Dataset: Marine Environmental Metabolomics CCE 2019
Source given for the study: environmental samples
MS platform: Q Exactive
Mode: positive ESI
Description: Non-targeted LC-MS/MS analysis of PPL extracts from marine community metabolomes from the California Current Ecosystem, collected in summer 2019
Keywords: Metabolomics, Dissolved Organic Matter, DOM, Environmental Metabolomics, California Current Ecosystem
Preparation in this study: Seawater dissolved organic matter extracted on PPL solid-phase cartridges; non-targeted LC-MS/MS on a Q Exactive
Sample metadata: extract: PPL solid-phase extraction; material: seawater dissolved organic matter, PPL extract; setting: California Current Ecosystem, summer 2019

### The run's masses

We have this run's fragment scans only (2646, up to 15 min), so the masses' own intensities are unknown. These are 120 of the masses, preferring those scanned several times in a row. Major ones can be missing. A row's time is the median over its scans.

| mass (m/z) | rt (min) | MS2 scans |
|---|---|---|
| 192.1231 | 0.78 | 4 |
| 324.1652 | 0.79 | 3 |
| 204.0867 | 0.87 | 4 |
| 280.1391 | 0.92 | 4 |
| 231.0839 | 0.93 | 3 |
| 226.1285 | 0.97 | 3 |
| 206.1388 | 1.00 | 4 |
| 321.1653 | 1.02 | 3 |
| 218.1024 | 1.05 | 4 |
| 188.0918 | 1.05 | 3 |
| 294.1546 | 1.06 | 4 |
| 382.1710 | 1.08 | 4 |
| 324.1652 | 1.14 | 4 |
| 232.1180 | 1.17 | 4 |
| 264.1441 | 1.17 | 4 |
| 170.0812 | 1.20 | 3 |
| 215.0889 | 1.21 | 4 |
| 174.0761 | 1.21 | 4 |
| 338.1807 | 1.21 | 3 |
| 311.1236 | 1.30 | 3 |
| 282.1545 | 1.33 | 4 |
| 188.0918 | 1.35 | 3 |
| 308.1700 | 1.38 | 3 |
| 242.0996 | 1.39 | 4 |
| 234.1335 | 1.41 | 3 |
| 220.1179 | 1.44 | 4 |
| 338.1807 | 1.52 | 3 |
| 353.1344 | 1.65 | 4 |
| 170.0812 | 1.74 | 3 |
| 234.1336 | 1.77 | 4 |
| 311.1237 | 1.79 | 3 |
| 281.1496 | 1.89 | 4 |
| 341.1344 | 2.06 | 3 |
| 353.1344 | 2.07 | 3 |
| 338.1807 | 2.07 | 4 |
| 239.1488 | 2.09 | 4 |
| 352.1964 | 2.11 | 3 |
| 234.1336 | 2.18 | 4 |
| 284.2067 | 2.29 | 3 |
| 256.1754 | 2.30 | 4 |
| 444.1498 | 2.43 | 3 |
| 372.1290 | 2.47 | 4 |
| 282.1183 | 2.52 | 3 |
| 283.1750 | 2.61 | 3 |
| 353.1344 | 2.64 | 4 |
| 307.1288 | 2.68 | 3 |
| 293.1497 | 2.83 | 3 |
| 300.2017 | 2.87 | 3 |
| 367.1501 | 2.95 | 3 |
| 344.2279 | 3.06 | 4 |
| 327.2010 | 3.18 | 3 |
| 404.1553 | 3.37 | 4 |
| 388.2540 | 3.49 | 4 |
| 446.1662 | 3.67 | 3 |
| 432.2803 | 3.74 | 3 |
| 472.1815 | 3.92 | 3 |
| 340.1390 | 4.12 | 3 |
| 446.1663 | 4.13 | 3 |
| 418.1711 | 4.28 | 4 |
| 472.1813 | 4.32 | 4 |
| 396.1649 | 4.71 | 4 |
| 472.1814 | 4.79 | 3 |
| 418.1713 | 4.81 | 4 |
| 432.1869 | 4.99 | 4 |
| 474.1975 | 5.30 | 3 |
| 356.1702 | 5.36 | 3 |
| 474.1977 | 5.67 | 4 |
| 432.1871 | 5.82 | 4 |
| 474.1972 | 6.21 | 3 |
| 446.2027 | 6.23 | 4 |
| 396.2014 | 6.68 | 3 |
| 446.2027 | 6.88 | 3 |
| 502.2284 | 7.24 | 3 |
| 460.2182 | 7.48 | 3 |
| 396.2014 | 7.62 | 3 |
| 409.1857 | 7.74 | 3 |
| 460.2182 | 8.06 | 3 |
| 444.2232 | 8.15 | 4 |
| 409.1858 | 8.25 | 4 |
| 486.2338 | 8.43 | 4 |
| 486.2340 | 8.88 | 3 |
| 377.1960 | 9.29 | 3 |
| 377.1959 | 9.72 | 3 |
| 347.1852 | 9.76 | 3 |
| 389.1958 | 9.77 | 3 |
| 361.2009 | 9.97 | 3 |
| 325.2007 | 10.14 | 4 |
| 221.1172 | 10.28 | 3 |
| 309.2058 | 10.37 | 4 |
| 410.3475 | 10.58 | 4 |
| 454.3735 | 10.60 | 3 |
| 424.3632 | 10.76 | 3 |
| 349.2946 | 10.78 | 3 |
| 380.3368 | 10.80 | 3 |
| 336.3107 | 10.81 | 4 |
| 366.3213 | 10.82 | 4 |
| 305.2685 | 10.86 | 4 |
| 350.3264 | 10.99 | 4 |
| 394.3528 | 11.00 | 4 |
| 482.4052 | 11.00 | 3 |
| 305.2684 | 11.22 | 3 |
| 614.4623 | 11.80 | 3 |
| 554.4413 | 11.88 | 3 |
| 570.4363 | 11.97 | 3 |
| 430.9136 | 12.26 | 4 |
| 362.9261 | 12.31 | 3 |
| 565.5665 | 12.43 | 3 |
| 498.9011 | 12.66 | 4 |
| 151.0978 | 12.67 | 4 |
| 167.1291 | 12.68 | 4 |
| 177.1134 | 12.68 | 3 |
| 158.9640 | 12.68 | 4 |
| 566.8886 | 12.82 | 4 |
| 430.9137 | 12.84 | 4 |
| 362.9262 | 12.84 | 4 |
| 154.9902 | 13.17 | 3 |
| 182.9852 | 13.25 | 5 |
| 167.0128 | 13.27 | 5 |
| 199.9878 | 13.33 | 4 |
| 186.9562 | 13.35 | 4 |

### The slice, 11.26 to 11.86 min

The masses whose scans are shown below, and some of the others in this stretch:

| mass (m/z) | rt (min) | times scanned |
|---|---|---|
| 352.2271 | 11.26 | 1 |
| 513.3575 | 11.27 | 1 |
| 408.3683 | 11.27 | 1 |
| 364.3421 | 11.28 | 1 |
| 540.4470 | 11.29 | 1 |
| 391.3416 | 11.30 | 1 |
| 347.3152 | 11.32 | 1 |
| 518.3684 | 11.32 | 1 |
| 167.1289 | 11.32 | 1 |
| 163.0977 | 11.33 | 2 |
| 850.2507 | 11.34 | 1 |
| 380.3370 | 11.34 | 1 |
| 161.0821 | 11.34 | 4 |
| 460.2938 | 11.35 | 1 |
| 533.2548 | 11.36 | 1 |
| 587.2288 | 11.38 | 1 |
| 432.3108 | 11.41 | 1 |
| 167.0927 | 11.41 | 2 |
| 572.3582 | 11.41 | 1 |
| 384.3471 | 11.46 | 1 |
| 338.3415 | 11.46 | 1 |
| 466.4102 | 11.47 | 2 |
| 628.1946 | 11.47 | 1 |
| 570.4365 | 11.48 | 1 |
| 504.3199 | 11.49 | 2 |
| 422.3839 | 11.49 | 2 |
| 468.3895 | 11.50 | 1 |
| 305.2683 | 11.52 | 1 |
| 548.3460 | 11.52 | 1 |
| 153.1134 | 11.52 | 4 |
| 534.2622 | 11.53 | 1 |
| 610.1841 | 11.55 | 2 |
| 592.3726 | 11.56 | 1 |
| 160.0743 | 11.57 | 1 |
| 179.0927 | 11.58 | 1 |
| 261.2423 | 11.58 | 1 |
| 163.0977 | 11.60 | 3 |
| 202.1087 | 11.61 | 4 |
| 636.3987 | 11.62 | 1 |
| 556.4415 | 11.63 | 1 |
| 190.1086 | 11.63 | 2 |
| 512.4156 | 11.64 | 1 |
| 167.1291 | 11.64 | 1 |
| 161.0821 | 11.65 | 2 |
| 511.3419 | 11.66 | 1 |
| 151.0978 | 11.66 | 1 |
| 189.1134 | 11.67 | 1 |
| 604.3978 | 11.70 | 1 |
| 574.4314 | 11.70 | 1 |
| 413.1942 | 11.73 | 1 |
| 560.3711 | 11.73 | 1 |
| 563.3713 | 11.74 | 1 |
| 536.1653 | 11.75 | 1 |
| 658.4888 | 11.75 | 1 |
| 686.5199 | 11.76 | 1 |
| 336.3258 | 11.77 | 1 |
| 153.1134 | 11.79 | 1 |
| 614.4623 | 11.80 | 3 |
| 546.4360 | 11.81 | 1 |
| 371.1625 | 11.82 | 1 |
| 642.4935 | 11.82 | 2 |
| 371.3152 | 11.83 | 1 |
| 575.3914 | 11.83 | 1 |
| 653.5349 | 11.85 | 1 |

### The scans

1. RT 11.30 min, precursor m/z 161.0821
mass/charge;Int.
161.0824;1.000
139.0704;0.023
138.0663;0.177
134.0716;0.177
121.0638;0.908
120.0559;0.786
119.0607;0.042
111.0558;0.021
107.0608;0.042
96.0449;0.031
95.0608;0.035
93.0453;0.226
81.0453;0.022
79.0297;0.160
The ion is C8H9N4+.
Peaks: m/z 161.0824 C8H9N4+ precursor; m/z 134.0716 C7H8N3+ loss of HCN; m/z 121.0638 C6H7N3+•; m/z 120.0559 C6H6N3+ loss of C2H3N; m/z 119.0607 C7H7N2+ loss of CH2N2; m/z 107.0608 C6H7N2+ loss of C2H2N2; m/z 93.0453 C5H5N2+ loss of C3H4N2; m/z 79.0297 C4H3N2+ loss of C4H6N2

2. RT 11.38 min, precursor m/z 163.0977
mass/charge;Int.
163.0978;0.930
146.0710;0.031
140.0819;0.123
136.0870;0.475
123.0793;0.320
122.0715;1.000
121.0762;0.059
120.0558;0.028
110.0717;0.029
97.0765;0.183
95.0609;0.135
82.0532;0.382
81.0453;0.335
The ion is C8H11N4+.
Peaks: m/z 163.0978 C8H11N4+ precursor; m/z 136.0870 C7H10N3+ loss of HCN; m/z 123.0793 C6H9N3+•; m/z 122.0715 C6H8N3+ loss of C2H3N; m/z 121.0762 C7H9N2+ loss of CH2N2; m/z 97.0765 C5H9N2+ loss of C3H2N2; m/z 95.0609 C5H7N2+ loss of C3H4N2; m/z 81.0453 C4H5N2+ loss of C4H6N2

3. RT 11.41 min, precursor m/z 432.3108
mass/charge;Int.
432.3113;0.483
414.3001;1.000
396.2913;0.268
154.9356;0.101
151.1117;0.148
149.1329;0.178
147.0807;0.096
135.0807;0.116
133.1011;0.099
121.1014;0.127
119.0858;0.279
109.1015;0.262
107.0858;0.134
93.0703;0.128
The ion is C26H42NO4+.
Peaks: m/z 432.3113 C26H42NO4+ precursor; m/z 414.3001 C26H40NO3+ loss of H2O; m/z 396.2913 C26H38NO2+ loss of 2 H2O; m/z 151.1117 C10H15O+; m/z 149.1329 C11H17+; m/z 147.0807 C10H11O+; m/z 135.0807 C9H11O+; m/z 133.1011 C10H13+; m/z 121.1014 C9H13+; m/z 119.0858 C9H11+; m/z 109.1015 C8H13+; m/z 107.0858 C8H11+; m/z 93.0703 C7H9+

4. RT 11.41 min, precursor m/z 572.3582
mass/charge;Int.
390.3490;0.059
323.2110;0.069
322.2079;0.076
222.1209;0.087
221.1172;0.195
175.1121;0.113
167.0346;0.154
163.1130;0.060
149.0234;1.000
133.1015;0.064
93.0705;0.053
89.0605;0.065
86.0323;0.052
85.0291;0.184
Best ion formula, uncertain: C33H50NO7+. A better scan would help confirm this.
Peaks: m/z 221.1172 C13H17O3+; m/z 175.1121 C12H15O+; m/z 167.0346 C8H7O4+; m/z 163.1130 C11H15O+; m/z 149.0234 C8H5O3+; m/z 133.1015 C10H13+; m/z 93.0705 C7H9+; m/z 85.0291 C4H5O2+

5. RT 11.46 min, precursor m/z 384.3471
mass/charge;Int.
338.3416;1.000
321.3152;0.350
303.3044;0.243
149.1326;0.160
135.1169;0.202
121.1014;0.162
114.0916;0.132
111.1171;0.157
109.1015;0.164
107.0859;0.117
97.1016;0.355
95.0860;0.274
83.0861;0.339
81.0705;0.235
C23H46NO3+; most likely C23H45NO3 as [M+H]+. No structure assigned.
Peaks: m/z 338.3416 C22H44NO+ loss of CH2O2; m/z 321.3152 C22H41O+ loss of CH5NO2; m/z 303.3044 C22H39+; m/z 149.1326 C11H17+; m/z 135.1169 C10H15+; m/z 121.1014 C9H13+; m/z 114.0916 C6H12NO+; m/z 111.1171 C8H15+; m/z 109.1015 C8H13+; m/z 107.0859 C8H11+; m/z 97.1016 C7H13+; m/z 95.0860 C7H11+; m/z 83.0861 C6H11+; m/z 81.0705 C6H9+
Structure candidates for C23H45NO3 [M+H]+, most likely first: 23-amino-23-oxotricosanoic acid, NC(=O)CCCCCCCCCCCCCCCCCCCCCC(=O)O 0.14; something else 0.86

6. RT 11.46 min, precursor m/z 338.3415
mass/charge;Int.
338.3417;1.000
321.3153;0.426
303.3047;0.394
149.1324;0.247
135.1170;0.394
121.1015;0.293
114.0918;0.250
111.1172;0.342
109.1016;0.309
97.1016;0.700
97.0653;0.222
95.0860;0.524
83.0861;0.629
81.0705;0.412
The ion is C22H44NO+.
Peaks: m/z 338.3417 C22H44NO+ precursor; m/z 321.3153 C22H41O+ loss of NH3; m/z 303.3047 C22H39+ loss of H2O + NH3; m/z 149.1324 C11H17+; m/z 135.1170 C10H15+; m/z 121.1015 C9H13+; m/z 114.0918 C6H12NO+; m/z 111.1172 C8H15+; m/z 109.1016 C8H13+; m/z 97.1016 C7H13+; m/z 97.0653 C6H9O+; m/z 95.0860 C7H11+; m/z 83.0861 C6H11+; m/z 81.0705 C6H9+

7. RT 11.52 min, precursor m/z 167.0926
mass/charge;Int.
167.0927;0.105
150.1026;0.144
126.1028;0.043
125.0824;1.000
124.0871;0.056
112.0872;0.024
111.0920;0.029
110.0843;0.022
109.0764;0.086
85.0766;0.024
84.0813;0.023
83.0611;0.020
C7H11N4O+; most likely C7H10N4O as [M+H]+. No structure assigned.
Peaks: m/z 167.0927 C7H11N4O+ precursor; m/z 125.0824 C5H9N4+ loss of C2H2O; m/z 124.0871 C6H10N3+ loss of HNCO; m/z 109.0764 C6H9N2+ loss of CH2N2O
Structure candidates for C7H10N4O [M+H]+, most likely first: CC(=O)Nc1nc(C)nc(C)n1 (in silico) 0.09; CC(=O)Nc1nnc(C)c(C)n1 (in silico) 0.05; N-(4-amino-2-methylpyrimidin-5-yl)acetamide, CC(=O)Nc1cnc(C)nc1N 0.04; something else 0.82

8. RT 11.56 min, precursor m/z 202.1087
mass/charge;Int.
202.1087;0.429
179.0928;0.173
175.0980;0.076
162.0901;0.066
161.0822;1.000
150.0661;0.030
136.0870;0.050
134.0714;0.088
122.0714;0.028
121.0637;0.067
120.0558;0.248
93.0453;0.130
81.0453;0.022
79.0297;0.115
The ion is C10H12N5+.
Peaks: m/z 202.1087 C10H12N5+ precursor; m/z 175.0980 C9H11N4+ loss of HCN; m/z 161.0822 C8H9N4+ loss of C2H3N; m/z 136.0870 C7H10N3+ loss of C3H2N2; m/z 134.0714 C7H8N3+ loss of C3H4N2; m/z 120.0558 C6H6N3+ loss of C4H6N2; m/z 93.0453 C5H5N2+; m/z 79.0297 C4H3N2+

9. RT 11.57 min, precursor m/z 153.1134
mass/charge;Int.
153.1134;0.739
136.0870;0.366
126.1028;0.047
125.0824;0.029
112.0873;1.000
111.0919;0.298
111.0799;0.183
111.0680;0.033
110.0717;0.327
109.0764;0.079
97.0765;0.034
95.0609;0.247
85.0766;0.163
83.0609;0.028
The ion is C7H13N4+.
Peaks: m/z 153.1134 C7H13N4+ precursor; m/z 136.0870 C7H10N3+ loss of NH3; m/z 126.1028 C6H12N3+ loss of HCN; m/z 112.0873 C5H10N3+ loss of C2H3N; m/z 111.0919 C6H11N2+ loss of CH2N2; m/z 110.0717 C5H8N3+ loss of C2H5N; m/z 109.0764 C6H9N2+ loss of CH4N2; m/z 95.0609 C5H7N2+ loss of C2H6N2; m/z 85.0766 C4H9N2+ loss of C3H4N2

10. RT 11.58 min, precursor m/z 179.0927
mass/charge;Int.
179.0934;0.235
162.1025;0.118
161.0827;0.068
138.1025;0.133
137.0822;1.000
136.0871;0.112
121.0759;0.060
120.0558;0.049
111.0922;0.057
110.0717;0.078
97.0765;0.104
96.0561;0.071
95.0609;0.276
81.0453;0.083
The ion is C8H11N4O+.
Peaks: m/z 179.0934 C8H11N4O+ precursor; m/z 161.0827 C8H9N4+ loss of H2O; m/z 137.0822 C6H9N4+ loss of C2H2O; m/z 136.0871 C7H10N3+ loss of HNCO; m/z 121.0759 C7H9N2+ loss of CH2N2O; m/z 120.0558 C6H6N3+ loss of C2H5NO; m/z 111.0922 C6H11N2+ loss of C2N2O; m/z 110.0717 C5H8N3+ loss of C3H3NO; m/z 97.0765 C5H9N2+ loss of C3H2N2O; m/z 96.0561 C4H6N3+ loss of C4H5NO; m/z 95.0609 C5H7N2+ loss of C3H4N2O; m/z 81.0453 C4H5N2+ loss of C4H6N2O

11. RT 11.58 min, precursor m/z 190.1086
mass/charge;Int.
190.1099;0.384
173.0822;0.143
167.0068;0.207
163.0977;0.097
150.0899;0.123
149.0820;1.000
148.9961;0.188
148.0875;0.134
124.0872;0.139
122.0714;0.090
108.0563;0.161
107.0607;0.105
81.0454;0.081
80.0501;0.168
The ion is C9H12N5+.
Peaks: m/z 190.1099 C9H12N5+ precursor; m/z 173.0822 C9H9N4+ loss of NH3; m/z 163.0977 C8H11N4+ loss of HCN; m/z 150.0899 C7H10N4+•; m/z 149.0820 C7H9N4+ loss of C2H3N; m/z 148.0875 C8H10N3+ loss of CH2N2; m/z 124.0872 C6H10N3+ loss of C3H2N2; m/z 122.0714 C6H8N3+ loss of C3H4N2; m/z 108.0563 C5H6N3+ loss of C4H6N2; m/z 107.0607 C6H7N2+ loss of C3H5N3; m/z 81.0454 C4H5N2+; m/z 80.0501 C5H6N+

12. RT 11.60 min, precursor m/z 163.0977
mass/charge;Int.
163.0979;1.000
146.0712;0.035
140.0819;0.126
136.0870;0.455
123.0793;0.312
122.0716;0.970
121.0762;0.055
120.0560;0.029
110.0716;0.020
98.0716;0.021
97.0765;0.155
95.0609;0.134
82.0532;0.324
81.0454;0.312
The ion is C8H11N4+.
Peaks: m/z 163.0979 C8H11N4+ precursor; m/z 136.0870 C7H10N3+ loss of HCN; m/z 123.0793 C6H9N3+•; m/z 122.0716 C6H8N3+ loss of C2H3N; m/z 121.0762 C7H9N2+ loss of CH2N2; m/z 97.0765 C5H9N2+ loss of C3H2N2; m/z 95.0609 C5H7N2+ loss of C3H4N2; m/z 81.0454 C4H5N2+ loss of C4H6N2

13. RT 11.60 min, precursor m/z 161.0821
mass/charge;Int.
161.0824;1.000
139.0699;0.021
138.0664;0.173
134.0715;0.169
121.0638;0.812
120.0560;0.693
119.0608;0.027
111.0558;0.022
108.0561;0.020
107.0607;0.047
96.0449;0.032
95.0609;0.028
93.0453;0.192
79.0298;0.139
The ion is C8H9N4+.
Peaks: m/z 161.0824 C8H9N4+ precursor; m/z 134.0715 C7H8N3+ loss of HCN; m/z 121.0638 C6H7N3+•; m/z 120.0560 C6H6N3+ loss of C2H3N; m/z 107.0607 C6H7N2+ loss of C2H2N2; m/z 93.0453 C5H5N2+ loss of C3H4N2; m/z 79.0298 C4H3N2+ loss of C4H6N2

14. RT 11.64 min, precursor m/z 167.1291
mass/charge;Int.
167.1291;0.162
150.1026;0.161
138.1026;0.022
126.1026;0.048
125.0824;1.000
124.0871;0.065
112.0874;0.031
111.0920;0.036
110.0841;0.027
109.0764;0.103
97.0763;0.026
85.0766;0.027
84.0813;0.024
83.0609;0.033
C8H15N4+; most likely C8H14N4 as [M+H]+. No structure assigned.
Peaks: m/z 167.1291 C8H15N4+ precursor; m/z 150.1026 C8H12N3+ loss of NH3; m/z 126.1026 C6H12N3+ loss of C2H3N; m/z 125.0824 C5H9N4+ loss of C3H6; m/z 124.0871 C6H10N3+ loss of C2H5N; m/z 109.0764 C6H9N2+ loss of C2H6N2

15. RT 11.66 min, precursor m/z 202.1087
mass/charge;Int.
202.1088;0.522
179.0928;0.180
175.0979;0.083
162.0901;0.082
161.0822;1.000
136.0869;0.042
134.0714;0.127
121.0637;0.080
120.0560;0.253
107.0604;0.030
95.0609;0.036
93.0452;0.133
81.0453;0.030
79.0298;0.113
The ion is C10H12N5+.
Peaks: m/z 202.1088 C10H12N5+ precursor; m/z 175.0979 C9H11N4+ loss of HCN; m/z 161.0822 C8H9N4+ loss of C2H3N; m/z 136.0869 C7H10N3+ loss of C3H2N2; m/z 134.0714 C7H8N3+ loss of C3H4N2; m/z 120.0560 C6H6N3+ loss of C4H6N2; m/z 93.0452 C5H5N2+; m/z 79.0298 C4H3N2+

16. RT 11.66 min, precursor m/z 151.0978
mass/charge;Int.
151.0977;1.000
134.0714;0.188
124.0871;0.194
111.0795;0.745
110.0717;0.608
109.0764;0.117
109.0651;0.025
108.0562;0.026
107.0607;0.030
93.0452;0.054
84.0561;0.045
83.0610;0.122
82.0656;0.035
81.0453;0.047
The ion is C7H11N4+.
Peaks: m/z 151.0977 C7H11N4+ precursor; m/z 134.0714 C7H8N3+ loss of NH3; m/z 124.0871 C6H10N3+ loss of HCN; m/z 110.0717 C5H8N3+ loss of C2H3N; m/z 109.0764 C6H9N2+ loss of CH2N2; m/z 93.0452 C5H5N2+ loss of C2H6N2; m/z 84.0561 C3H6N3+ loss of C4H5N; m/z 83.0610 C4H7N2+ loss of C3H4N2; m/z 82.0656 C5H8N+ loss of C2H3N3; m/z 81.0453 C4H5N2+ loss of C3H6N2

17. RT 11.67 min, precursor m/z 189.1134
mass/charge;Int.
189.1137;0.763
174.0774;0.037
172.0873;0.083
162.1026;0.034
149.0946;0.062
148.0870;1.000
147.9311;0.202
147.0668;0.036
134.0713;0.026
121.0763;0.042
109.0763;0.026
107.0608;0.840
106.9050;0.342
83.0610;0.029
The ion is C10H13N4+.
Peaks: m/z 189.1137 C10H13N4+ precursor; m/z 172.0873 C10H10N3+ loss of NH3; m/z 148.0870 C8H10N3+ loss of C2H3N; m/z 121.0763 C7H9N2+ loss of C3H4N2; m/z 107.0608 C6H7N2+ loss of C4H6N2

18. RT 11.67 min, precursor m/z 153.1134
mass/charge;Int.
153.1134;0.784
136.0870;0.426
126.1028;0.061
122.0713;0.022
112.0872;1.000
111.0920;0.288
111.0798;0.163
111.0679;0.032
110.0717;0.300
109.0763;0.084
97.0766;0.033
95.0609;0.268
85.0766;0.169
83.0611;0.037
The ion is C7H13N4+.
Peaks: m/z 153.1134 C7H13N4+ precursor; m/z 136.0870 C7H10N3+ loss of NH3; m/z 126.1028 C6H12N3+ loss of HCN; m/z 112.0872 C5H10N3+ loss of C2H3N; m/z 111.0920 C6H11N2+ loss of CH2N2; m/z 110.0717 C5H8N3+ loss of C2H5N; m/z 109.0763 C6H9N2+ loss of CH4N2; m/z 95.0609 C5H7N2+ loss of C2H6N2; m/z 85.0766 C4H9N2+ loss of C3H4N2

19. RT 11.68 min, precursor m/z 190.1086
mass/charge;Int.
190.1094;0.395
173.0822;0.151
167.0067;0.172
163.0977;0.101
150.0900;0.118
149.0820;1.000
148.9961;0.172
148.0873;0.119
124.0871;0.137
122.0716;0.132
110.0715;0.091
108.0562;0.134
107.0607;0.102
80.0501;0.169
The ion is C9H12N5+.
Peaks: m/z 190.1094 C9H12N5+ precursor; m/z 173.0822 C9H9N4+ loss of NH3; m/z 163.0977 C8H11N4+ loss of HCN; m/z 150.0900 C7H10N4+•; m/z 149.0820 C7H9N4+ loss of C2H3N; m/z 148.0873 C8H10N3+ loss of CH2N2; m/z 124.0871 C6H10N3+ loss of C3H2N2; m/z 122.0716 C6H8N3+ loss of C3H4N2; m/z 110.0715 C5H8N3+ loss of C4H4N2; m/z 108.0562 C5H6N3+ loss of C4H6N2; m/z 107.0607 C6H7N2+ loss of C3H5N3; m/z 80.0501 C5H6N+

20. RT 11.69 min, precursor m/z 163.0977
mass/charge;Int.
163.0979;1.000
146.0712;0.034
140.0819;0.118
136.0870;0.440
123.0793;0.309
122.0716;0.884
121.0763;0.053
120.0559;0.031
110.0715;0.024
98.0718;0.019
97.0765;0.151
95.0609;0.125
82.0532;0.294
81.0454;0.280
The ion is C8H11N4+.
Peaks: m/z 163.0979 C8H11N4+ precursor; m/z 136.0870 C7H10N3+ loss of HCN; m/z 123.0793 C6H9N3+•; m/z 122.0716 C6H8N3+ loss of C2H3N; m/z 121.0763 C7H9N2+ loss of CH2N2; m/z 97.0765 C5H9N2+ loss of C3H2N2; m/z 95.0609 C5H7N2+ loss of C3H4N2; m/z 81.0454 C4H5N2+ loss of C4H6N2

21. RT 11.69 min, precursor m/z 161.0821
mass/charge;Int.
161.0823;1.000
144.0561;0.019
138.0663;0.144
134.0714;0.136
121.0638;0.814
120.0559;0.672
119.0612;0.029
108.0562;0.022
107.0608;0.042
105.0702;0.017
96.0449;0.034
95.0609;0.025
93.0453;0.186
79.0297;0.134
The ion is C8H9N4+.
Peaks: m/z 161.0823 C8H9N4+ precursor; m/z 134.0714 C7H8N3+ loss of HCN; m/z 121.0638 C6H7N3+•; m/z 120.0559 C6H6N3+ loss of C2H3N; m/z 107.0608 C6H7N2+ loss of C2H2N2; m/z 93.0453 C5H5N2+ loss of C3H4N2; m/z 79.0297 C4H3N2+ loss of C4H6N2

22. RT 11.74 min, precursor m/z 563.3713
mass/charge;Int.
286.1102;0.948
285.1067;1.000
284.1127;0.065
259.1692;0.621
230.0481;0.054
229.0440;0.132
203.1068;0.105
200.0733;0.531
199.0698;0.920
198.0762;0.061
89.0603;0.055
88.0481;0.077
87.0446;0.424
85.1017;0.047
Best ion formula, uncertain: C34H52NaO5+. This ion alone may not settle the call. Some main peaks are unassigned, so the spectrum may be mixed.

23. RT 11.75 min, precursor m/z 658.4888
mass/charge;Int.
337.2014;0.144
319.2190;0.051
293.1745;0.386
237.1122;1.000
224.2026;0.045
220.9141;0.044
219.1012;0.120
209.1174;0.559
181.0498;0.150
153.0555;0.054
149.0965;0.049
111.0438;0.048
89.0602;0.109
Fragments with one fitting formula: 153.0555 C8H9O3+, 89.0602 C4H9O2+. No confident formula. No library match.

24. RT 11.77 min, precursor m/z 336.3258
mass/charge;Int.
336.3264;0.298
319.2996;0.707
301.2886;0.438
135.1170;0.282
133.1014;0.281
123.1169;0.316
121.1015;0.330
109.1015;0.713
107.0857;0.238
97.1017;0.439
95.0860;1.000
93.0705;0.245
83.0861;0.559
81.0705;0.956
C22H42NO+; most likely C22H41NO as [M+H]+. No structure assigned.
Peaks: m/z 336.3264 C22H42NO+ precursor; m/z 319.2996 C22H39O+ loss of NH3; m/z 135.1170 C10H15+; m/z 133.1014 C10H13+; m/z 123.1169 C9H15+; m/z 121.1015 C9H13+; m/z 109.1015 C8H13+; m/z 107.0857 C8H11+; m/z 97.1017 C7H13+; m/z 95.0860 C7H11+; m/z 93.0705 C7H9+; m/z 83.0861 C6H11+; m/z 81.0705 C6H9+

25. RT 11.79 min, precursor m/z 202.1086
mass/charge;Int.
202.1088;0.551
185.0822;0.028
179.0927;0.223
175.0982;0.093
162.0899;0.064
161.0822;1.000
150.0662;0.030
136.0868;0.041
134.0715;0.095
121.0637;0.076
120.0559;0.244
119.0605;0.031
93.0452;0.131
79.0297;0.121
The ion is C10H12N5+.
Peaks: m/z 202.1088 C10H12N5+ precursor; m/z 175.0982 C9H11N4+ loss of HCN; m/z 161.0822 C8H9N4+ loss of C2H3N; m/z 136.0868 C7H10N3+ loss of C3H2N2; m/z 134.0715 C7H8N3+ loss of C3H4N2; m/z 120.0559 C6H6N3+ loss of C4H6N2; m/z 93.0452 C5H5N2+; m/z 79.0297 C4H3N2+

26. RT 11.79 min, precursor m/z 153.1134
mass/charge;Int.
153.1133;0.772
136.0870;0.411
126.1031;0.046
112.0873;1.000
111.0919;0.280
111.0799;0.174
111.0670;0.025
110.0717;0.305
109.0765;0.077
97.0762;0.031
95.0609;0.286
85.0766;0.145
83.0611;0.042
The ion is C7H13N4+.
Peaks: m/z 153.1133 C7H13N4+ precursor; m/z 136.0870 C7H10N3+ loss of NH3; m/z 126.1031 C6H12N3+ loss of HCN; m/z 112.0873 C5H10N3+ loss of C2H3N; m/z 111.0919 C6H11N2+ loss of CH2N2; m/z 110.0717 C5H8N3+ loss of C2H5N; m/z 109.0765 C6H9N2+ loss of CH4N2; m/z 95.0609 C5H7N2+ loss of C2H6N2; m/z 85.0766 C4H9N2+ loss of C3H4N2; m/z 83.0611 C4H7N2+ loss of C3H6N2

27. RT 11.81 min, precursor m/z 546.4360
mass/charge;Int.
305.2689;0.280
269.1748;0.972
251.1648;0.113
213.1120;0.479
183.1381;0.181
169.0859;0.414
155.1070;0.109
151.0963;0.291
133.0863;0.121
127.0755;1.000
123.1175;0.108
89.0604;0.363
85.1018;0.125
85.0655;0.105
Best ion formula, uncertain: C30H60NO7+.
Peaks: m/z 305.2689 C17H37O4+; m/z 269.1748 C15H25O4+; m/z 251.1648 C15H23O3+; m/z 213.1120 C11H17O4+; m/z 183.1381 C11H19O2+; m/z 169.0859 C9H13O3+; m/z 155.1070 C9H15O2+; m/z 151.0963 C6H15O4+; m/z 127.0755 C7H11O2+; m/z 123.1175 C9H15+; m/z 85.1018 C6H13+; m/z 85.0655 C5H9O+

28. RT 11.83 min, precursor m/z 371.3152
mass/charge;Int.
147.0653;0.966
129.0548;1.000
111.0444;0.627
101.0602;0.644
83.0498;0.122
Formula C22H42O4, ion [M+H]+. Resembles Di(2-ethylhexyl) adipate (CCCCC(CC)COC(=O)CCCCC(=O)OCC(CC)CCCC) but not peak for peak; possibly an isomer. Class: Lipids and lipid-like molecules > Fatty Acyls.
Peaks: m/z 147.0653 C6H11O4+; m/z 129.0548 C6H9O3+; m/z 111.0444 C6H7O2+; m/z 101.0602 C5H9O2+; m/z 83.0498 C5H7O+

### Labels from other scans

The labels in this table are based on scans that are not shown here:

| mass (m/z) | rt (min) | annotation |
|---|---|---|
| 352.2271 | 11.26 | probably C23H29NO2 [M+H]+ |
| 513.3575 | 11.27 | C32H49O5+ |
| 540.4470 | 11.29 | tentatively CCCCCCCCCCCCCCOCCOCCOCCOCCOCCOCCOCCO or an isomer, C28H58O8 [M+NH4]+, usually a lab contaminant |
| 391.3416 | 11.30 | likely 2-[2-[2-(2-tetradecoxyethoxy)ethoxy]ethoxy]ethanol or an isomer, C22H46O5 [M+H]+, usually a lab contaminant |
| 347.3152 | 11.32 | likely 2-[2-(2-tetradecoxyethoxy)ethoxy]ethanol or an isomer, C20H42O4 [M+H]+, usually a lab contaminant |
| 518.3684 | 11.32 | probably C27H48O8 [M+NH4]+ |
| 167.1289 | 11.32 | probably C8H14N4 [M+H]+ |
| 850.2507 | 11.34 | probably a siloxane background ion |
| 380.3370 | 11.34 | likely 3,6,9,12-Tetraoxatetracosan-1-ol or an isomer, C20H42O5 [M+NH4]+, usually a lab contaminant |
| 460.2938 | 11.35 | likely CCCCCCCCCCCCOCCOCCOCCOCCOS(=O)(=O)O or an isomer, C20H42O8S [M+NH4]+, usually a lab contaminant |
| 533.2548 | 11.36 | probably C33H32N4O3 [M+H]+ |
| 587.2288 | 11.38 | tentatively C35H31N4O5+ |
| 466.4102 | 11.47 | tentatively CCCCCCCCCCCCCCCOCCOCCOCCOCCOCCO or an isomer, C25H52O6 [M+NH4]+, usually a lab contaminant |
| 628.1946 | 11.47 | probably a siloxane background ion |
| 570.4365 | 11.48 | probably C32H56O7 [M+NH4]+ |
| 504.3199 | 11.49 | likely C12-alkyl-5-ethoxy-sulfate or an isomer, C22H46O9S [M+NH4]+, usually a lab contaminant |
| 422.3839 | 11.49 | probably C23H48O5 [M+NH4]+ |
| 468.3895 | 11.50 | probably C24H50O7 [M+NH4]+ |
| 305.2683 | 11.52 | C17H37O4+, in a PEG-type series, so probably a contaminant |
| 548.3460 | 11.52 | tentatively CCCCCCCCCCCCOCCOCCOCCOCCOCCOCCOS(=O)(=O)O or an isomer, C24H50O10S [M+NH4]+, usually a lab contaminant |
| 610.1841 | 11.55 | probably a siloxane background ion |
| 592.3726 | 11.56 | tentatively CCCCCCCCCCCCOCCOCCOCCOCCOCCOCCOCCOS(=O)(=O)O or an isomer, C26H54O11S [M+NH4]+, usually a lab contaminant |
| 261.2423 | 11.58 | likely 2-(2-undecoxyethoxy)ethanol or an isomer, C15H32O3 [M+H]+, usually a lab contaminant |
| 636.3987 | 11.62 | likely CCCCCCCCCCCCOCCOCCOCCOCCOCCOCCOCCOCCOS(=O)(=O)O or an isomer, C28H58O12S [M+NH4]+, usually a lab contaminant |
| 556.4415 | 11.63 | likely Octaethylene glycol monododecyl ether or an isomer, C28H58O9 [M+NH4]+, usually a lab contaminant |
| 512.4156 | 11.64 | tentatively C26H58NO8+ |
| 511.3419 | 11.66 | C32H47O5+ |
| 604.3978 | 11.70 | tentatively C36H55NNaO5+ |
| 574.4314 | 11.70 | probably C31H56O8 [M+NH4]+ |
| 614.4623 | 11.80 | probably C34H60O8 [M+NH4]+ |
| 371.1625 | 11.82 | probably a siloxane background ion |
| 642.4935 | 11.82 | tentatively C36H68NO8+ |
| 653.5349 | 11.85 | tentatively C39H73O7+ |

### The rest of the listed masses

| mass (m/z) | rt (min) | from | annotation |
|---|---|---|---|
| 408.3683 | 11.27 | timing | probably [M+NH4]+ of the molecule that gives 391.3416 (C22H46O5), usually a lab contaminant |
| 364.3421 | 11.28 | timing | probably [M+NH4]+ of the molecule that gives 347.3152 (likely 2-[2-(2-tetradecoxyethoxy)ethoxy]ethanol or an isomer), usually a lab contaminant |
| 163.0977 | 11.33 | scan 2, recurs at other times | C8H11N4+ (perhaps background, or a peak's tail) |
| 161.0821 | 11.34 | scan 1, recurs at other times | C8H9N4+ (perhaps background, or a peak's tail) |
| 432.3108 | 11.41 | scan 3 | C26H42NO4+ |
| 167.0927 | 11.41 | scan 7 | probably C7H10N4O [M+H]+ |
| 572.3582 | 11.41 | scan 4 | tentatively C33H50NO7+ |
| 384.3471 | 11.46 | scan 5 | probably C23H45NO3 [M+H]+ |
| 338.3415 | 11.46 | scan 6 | C22H44NO+ |
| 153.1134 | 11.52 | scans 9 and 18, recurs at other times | C7H13N4+ (perhaps background, or a peak's tail) |
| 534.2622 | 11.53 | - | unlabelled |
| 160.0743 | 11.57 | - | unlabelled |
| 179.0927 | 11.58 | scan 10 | C8H11N4O+ |
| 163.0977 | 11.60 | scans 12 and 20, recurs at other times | C8H11N4+ (perhaps background, or a peak's tail) |
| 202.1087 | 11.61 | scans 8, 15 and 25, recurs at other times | C10H12N5+ (perhaps background, or a peak's tail) |
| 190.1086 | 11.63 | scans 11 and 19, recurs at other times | C9H12N5+ (perhaps background, or a peak's tail) |
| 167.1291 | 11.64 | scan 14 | probably C8H14N4 [M+H]+ |
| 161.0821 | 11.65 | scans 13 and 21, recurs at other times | C8H9N4+ (perhaps background, or a peak's tail) |
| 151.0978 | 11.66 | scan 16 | C7H11N4+ |
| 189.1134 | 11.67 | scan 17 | C10H13N4+ |
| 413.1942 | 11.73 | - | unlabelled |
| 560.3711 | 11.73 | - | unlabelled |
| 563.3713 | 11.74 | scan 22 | tentatively C34H52NaO5+ (the spectrum may be mixed) |
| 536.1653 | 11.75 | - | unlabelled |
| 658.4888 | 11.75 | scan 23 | unlabelled |
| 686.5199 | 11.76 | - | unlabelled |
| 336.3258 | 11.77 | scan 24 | probably C22H41NO [M+H]+ |
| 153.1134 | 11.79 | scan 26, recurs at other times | C7H13N4+ (perhaps background, or a peak's tail) |
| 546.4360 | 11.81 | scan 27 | tentatively C30H60NO7+ |
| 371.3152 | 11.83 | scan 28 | tentatively Di(2-ethylhexyl) adipate or an isomer, C22H42O4 [M+H]+, usually a lab contaminant |
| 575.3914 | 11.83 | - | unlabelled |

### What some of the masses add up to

- At 11.30 min, 2 masses probably come from one molecule, likely 2-[2-[2-(2-tetradecoxyethoxy)ethoxy]ethoxy]ethanol or an isomer (C22H46O5), usually a lab contaminant: 391.3416 [M+H]+ and 408.3683 [M+NH4]+.
- At 11.32 min, 2 masses probably come from one molecule, likely 2-[2-(2-tetradecoxyethoxy)ethoxy]ethanol or an isomer (C20H42O4), usually a lab contaminant: 347.3152 [M+H]+ and 364.3421 [M+NH4]+.